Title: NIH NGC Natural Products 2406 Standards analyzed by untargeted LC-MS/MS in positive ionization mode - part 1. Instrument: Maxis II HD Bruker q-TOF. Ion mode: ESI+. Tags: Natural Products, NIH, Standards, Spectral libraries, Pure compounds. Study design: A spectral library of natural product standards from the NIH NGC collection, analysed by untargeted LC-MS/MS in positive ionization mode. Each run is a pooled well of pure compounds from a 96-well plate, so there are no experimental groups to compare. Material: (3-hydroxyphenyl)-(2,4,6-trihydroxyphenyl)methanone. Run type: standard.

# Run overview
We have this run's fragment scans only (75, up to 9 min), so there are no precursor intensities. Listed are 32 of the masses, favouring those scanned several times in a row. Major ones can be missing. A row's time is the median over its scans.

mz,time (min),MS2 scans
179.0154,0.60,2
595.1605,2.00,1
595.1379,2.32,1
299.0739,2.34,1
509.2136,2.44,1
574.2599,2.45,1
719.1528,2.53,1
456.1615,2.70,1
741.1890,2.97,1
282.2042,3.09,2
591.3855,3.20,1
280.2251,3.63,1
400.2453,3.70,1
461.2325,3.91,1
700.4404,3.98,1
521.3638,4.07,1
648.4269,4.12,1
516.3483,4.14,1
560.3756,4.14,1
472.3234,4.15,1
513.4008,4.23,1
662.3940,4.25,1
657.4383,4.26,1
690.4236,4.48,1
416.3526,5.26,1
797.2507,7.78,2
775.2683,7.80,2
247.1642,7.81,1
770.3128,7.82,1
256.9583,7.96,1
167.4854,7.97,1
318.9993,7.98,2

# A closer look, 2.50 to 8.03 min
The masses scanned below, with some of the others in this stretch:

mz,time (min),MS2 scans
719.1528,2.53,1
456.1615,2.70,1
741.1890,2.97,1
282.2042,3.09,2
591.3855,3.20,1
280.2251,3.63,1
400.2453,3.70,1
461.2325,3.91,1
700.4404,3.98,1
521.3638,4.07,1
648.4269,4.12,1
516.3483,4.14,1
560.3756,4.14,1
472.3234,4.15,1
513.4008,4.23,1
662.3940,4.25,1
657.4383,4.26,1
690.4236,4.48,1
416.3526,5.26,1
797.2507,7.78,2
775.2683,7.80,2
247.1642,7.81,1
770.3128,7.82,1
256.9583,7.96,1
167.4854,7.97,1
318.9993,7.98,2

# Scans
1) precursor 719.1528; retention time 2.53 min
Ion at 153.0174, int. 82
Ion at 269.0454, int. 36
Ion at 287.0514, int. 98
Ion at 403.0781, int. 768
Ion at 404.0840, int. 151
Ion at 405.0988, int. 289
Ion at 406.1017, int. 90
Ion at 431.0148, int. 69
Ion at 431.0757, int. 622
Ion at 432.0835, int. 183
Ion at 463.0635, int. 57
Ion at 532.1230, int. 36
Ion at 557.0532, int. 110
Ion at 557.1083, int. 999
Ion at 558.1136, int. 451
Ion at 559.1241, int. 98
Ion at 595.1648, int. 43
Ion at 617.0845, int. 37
[M+H]+ of C36H30O16; a weak lead is fukugiside, O=C1c2c(O)cc(O)cc2OC(c2ccc(O)cc2)C1c1c(OC2OC(CO)C(O)C(O)C2O)cc(O)c2c(=O)cc(-c3ccc(O)c(O)c3)oc12 or something close to it. Confidence 0.51. Class: Flavonoids.
Annotated peaks:
  153.0174: C7H5O4+
  403.0781: C23H15O7+
  431.0757: C24H15O8+
  463.0635: C24H15O10+
  557.0532: C25H17O15+
  557.1083: C30H21O11+
  595.1648: C34H27O10+
Ranked candidates for C36H30O16 [M+H]+:
  fukugiside, O=C1c2c(O)cc(O)cc2OC(c2ccc(O)cc2)C1c1c(OC2OC(CO)C(O)C(O)C2O)cc(O)c2c(=O)cc(-c3ccc(O)c(O)c3)oc12 (0.27)
  not listed (0.73)

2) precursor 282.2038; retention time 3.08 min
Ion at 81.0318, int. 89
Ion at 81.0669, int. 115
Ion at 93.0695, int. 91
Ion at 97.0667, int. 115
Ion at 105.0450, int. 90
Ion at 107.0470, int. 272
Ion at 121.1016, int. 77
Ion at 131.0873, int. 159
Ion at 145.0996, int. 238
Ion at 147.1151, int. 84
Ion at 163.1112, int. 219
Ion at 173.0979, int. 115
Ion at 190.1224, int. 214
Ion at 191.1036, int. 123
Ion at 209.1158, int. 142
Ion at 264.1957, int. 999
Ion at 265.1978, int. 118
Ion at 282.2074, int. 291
Ion formula probably C16H28NO3+. A better scan would help confirm this. Confidence 0.71.
Annotated peaks:
  81.0318: C5H5O+
  93.0695: C7H9+
  97.0667: C6H9O+
  121.1016: C9H13+
  131.0873: C10H11+
  145.0996: C11H13+
  147.1151: C11H15+
  163.1112: C11H15O+
  209.1158: C12H17O3+
  264.1957: C16H26NO2+
  282.2074: precursor

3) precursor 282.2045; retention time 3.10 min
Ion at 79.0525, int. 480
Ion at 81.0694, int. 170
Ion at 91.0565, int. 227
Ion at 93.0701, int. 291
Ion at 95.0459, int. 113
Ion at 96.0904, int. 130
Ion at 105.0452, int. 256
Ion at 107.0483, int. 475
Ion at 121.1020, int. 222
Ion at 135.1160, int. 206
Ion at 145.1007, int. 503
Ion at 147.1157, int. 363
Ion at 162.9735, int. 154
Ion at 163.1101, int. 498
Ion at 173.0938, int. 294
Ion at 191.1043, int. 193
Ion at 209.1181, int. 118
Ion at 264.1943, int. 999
Ion formula probably C16H28NO3+. Confidence 0.54.
Annotated peaks:
  79.0525: C6H7+
  81.0694: C6H9+
  93.0701: C7H9+
  107.0483: C7H7O+
  121.1020: C9H13+
  135.1160: C10H15+
  145.1007: C11H13+
  147.1157: C11H15+
  163.1101: C11H15O+
  209.1181: C12H17O3+
  264.1943: C16H26NO2+

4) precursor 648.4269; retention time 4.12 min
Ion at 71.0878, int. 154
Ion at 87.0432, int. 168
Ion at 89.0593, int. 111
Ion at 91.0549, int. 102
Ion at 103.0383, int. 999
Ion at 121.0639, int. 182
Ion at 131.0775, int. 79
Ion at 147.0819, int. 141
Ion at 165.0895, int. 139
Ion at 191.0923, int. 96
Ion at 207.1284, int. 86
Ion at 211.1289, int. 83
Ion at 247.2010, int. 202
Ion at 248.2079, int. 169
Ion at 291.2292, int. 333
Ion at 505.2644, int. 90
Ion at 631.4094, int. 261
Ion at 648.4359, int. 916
C33H62NO11+; most likely C33H58O11 as [M+NH4]+. No structure assigned. Confidence 0.76.
Annotated peaks:
  87.0432: C4H7O2+
  89.0593: C4H9O2+
  91.0549: C7H7+
  103.0383: C4H7O3+
  121.0639: C8H9O+
  147.0819: C10H11O+
  165.0895: C10H13O2+
  191.0923: C8H15O5+
  291.2292: C19H31O2+
  505.2644: C24H41O11+
  631.4094: C33H59O11+
  648.4359: precursor
Ranked candidates for C33H58O11 [M+NH4]+:
  CCCCCCCCCc1ccc(OCCOCCOCCOCCOCCOCCOCCOCCOCC(=O)O)cc1 (in silico) (0.12)
  not listed (0.88)

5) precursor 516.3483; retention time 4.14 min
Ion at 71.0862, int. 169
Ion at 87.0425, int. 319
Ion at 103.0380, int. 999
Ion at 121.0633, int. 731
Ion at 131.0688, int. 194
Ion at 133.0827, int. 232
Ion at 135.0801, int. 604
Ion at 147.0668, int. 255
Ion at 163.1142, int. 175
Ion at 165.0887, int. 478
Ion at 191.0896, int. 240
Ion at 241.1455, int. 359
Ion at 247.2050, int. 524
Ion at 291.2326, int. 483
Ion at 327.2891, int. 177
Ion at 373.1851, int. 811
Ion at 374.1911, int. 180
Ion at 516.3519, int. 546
[M+NH4]+ of C27H46O8; best candidate, uncertain: CCCCCCCCCc1ccc(OCCOCCOCCOCCOCCOCC(=O)O)cc1. Confidence 0.61.
Annotated peaks:
  71.0862: C5H11+
  87.0425: C4H7O2+
  103.0380: C4H7O3+
  121.0633: C8H9O+
  131.0688: C6H11O3+
  135.0801: C9H11O+
  147.0668: C6H11O4+
  191.0896: C8H15O5+
  241.1455: C13H21O4+
  247.2050: C17H27O+
  291.2326: C19H31O2+
  327.2891: C20H39O3+
  373.1851: C18H29O8+
  516.3519: precursor
Ranked candidates for C27H46O8 [M+NH4]+:
  CCCCCCCCCc1ccc(OCCOCCOCCOCCOCCOCC(=O)O)cc1 (0.61)
  CCC(C)CCC(CC)c1ccc(OCCOCCOCCOCCOCCOCC(=O)O)cc1 (0.04)
  not listed (0.35)

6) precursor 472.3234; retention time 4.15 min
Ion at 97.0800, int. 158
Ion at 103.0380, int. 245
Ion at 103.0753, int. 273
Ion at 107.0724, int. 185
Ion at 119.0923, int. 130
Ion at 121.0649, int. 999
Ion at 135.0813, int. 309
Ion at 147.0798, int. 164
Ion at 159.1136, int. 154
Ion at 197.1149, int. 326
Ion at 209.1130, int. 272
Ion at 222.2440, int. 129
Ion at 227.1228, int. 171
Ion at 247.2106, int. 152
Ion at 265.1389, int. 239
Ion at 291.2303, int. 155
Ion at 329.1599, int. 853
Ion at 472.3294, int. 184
C25H46NO7+; most likely C25H42O7 as [M+NH4]+. No structure assigned. A better scan would help confirm this. Confidence 0.77.
Annotated peaks:
  103.0380: C4H7O3+
  103.0753: C5H11O2+
  121.0649: C8H9O+
  135.0813: C9H11O+
  147.0798: C10H11O+
  197.1149: C11H17O3+
  291.2303: C19H31O2+
  329.1599: C16H25O7+
  472.3294: precursor
Ranked candidates for C25H42O7 [M+NH4]+:
  CCCCCCCCCc1ccc(OCCOCCOCCOCCOCC(=O)O)cc1 (0.15)
  CCC(C)CCC(CC)c1ccc(OCCOCCOCCOCCOCC(=O)O)cc1 (0.07)
  CCCCCCC(C)(C)c1ccc(OCCOCCOCCOCCOCC(=O)O)cc1 (in silico) (0.04)
  not listed (0.74)

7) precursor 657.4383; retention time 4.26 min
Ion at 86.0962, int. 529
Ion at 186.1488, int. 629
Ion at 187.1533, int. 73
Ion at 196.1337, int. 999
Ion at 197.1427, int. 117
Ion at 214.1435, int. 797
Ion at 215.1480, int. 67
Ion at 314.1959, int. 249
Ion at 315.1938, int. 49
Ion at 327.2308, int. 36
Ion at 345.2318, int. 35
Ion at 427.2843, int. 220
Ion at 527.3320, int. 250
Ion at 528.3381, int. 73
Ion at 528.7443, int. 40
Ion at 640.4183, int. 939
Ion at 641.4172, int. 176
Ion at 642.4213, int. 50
[M+NH4]+ of C33H57N3O9, probably Enniatin B, CC(C)C1OC(=O)C(C(C)C)N(C)C(=O)C(C(C)C)OC(=O)C(C(C)C)N(C)C(=O)C(C(C)C)OC(=O)C(C(C)C)N(C)C1=O. Confidence 0.88. Class: Peptidomimetics.
Annotated peaks:
  86.0962: C5H12N+
  186.1488: C10H20NO2+
  196.1337: C11H18NO2+
  214.1435: C11H20NO3+
  427.2843: C22H39N2O6+
  640.4183: C33H58N3O9+
  641.4172: C32H57N4O9+
Ranked candidates for C33H57N3O9 [M+NH4]+:
  Enniatin B, CC(C)C1OC(=O)C(C(C)C)N(C)C(=O)C(C(C)C)OC(=O)C(C(C)C)N(C)C(=O)C(C(C)C)OC(=O)C(C(C)C)N(C)C1=O (0.88)
  not listed (0.12)

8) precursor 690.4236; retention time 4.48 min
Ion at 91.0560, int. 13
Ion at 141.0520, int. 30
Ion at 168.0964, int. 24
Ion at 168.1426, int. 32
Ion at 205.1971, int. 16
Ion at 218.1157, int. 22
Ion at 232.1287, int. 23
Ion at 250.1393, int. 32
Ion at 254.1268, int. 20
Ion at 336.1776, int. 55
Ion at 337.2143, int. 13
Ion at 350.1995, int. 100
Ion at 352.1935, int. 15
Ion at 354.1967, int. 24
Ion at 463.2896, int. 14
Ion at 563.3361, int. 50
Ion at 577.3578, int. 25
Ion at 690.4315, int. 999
Likely Enniatin A1, CCC(C)C1C(=O)OC(C(C)C)C(=O)N(C)C(C(C)CC)C(=O)OC(C(C)C)C(=O)N(C)C(C(C)C)C(=O)OC(C(C)C)C(=O)N1C or a close isomer (C35H61N3O9, [M+Na]+). Confidence 0.76. Class: Peptidomimetics.
Annotated peaks:
  91.0560: C7H7+
  168.0964: C4H14N3O4+
  205.1971: C15H25+
  690.4315: precursor
Ranked candidates for C35H61N3O9 [M+Na]+:
  Enniatin A1, CCC(C)C1C(=O)OC(C(C)C)C(=O)N(C)C(C(C)CC)C(=O)OC(C(C)C)C(=O)N(C)C(C(C)C)C(=O)OC(C(C)C)C(=O)N1C (0.51)
  Enniatin G, CC(C)CC1C(=O)OC(C(C)C)C(=O)N(C)C(C(C)C)C(=O)OC(C(C)C)C(=O)N(C)C(CC(C)C)C(=O)OC(C(C)C)C(=O)N1C (0.04)
  Enniatin I, CCC(C)C1OC(=O)C(C(C)C)N(C)C(=O)C(C(C)C)OC(=O)C(C(C)C)N(C)C(=O)C(C(C)CC)OC(=O)C(C(C)C)N(C)C1=O (0.04)
  CCC(C)C1C(=O)OC(C(C)C)C(=O)N(C)C(C(C)C)C(=O)OC(C(C)C)C(=O)N(C)C(C(C)C)C(=O)OC(CC(C)C)C(=O)N1C (0.04)
  not listed (0.37)

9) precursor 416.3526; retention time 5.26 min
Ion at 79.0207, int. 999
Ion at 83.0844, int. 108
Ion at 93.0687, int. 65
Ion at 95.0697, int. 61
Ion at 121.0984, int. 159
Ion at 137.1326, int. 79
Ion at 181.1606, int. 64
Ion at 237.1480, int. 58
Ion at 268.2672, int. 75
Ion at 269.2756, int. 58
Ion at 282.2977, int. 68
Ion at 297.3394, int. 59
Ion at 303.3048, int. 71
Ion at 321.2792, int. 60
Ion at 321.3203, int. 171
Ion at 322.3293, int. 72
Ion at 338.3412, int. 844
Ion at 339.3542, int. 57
Ion formula probably C27H46NO2+. Much of the strong signal is not assigned to this ion.

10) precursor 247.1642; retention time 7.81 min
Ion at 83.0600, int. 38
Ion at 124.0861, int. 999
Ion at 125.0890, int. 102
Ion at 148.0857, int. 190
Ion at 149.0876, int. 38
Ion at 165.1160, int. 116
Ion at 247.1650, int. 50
Ion formula probably C12H19N6+. Confidence 0.74.
Annotated peaks:
  124.0861: C6H10N3+
  148.0857: C8H10N3+
  247.1650: precursor

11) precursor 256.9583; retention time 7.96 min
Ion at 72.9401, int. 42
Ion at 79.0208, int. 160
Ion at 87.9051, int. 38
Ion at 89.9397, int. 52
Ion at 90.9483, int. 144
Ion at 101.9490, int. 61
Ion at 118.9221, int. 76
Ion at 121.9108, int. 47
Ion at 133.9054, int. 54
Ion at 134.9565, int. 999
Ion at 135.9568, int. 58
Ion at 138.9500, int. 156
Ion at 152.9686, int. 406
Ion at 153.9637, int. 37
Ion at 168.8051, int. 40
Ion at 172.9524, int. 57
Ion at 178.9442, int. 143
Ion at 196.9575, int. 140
Reads as inorganic or metal-containing ion. Confidence 0.80.

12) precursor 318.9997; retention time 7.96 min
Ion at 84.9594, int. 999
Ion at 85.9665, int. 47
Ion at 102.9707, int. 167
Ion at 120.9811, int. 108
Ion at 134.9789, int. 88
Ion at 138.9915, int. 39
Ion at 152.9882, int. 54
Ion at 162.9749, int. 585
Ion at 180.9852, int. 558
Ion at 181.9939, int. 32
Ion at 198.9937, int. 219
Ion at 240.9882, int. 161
Reads as inorganic or metal-containing ion. Confidence 0.80.

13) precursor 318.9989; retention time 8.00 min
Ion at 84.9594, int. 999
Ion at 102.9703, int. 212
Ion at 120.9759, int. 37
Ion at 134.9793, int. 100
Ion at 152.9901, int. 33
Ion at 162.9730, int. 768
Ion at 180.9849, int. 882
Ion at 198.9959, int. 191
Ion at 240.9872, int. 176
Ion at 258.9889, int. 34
Reads as inorganic or metal-containing ion. Confidence 0.80.

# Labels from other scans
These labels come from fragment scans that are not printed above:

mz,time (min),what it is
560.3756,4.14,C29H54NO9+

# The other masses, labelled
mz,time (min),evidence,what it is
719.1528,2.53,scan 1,"tentatively fukugiside or an isomer, C36H30O16 [M+H]+"
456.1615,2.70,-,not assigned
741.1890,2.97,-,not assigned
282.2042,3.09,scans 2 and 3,tentatively C16H28NO3+
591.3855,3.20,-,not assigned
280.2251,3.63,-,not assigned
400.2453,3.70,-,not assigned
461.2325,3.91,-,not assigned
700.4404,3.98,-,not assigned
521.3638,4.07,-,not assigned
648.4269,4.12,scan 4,probably C33H58O11 [M+NH4]+
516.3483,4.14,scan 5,"tentatively CCCCCCCCCc1ccc(OCCOCCOCCOCCOCCOCC(=O)O)cc1, C27H46O8 [M+NH4]+, usually a lab contaminant"
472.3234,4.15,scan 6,probably C25H42O7 [M+NH4]+
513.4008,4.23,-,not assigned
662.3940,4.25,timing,probably [M+Na]+ of the molecule that gives 657.4383 (likely Enniatin B)
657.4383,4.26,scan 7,"likely Enniatin B, C33H57N3O9 [M+NH4]+"
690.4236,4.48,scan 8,"likely Enniatin A1 or an isomer, C35H61N3O9 [M+Na]+"
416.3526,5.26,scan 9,tentatively C27H46NO2+ (the spectrum may be mixed)
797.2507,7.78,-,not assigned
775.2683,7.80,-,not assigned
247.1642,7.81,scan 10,tentatively C12H19N6+
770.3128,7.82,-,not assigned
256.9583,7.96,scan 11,probably an inorganic or metal-containing ion
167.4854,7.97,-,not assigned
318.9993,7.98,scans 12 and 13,probably an inorganic or metal-containing ion

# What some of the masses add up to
- At 4.26 min, 2 masses probably come from one molecule, likely Enniatin B (C33H57N3O9): 657.4383 [M+NH4]+ and 662.3940 [M+Na]+.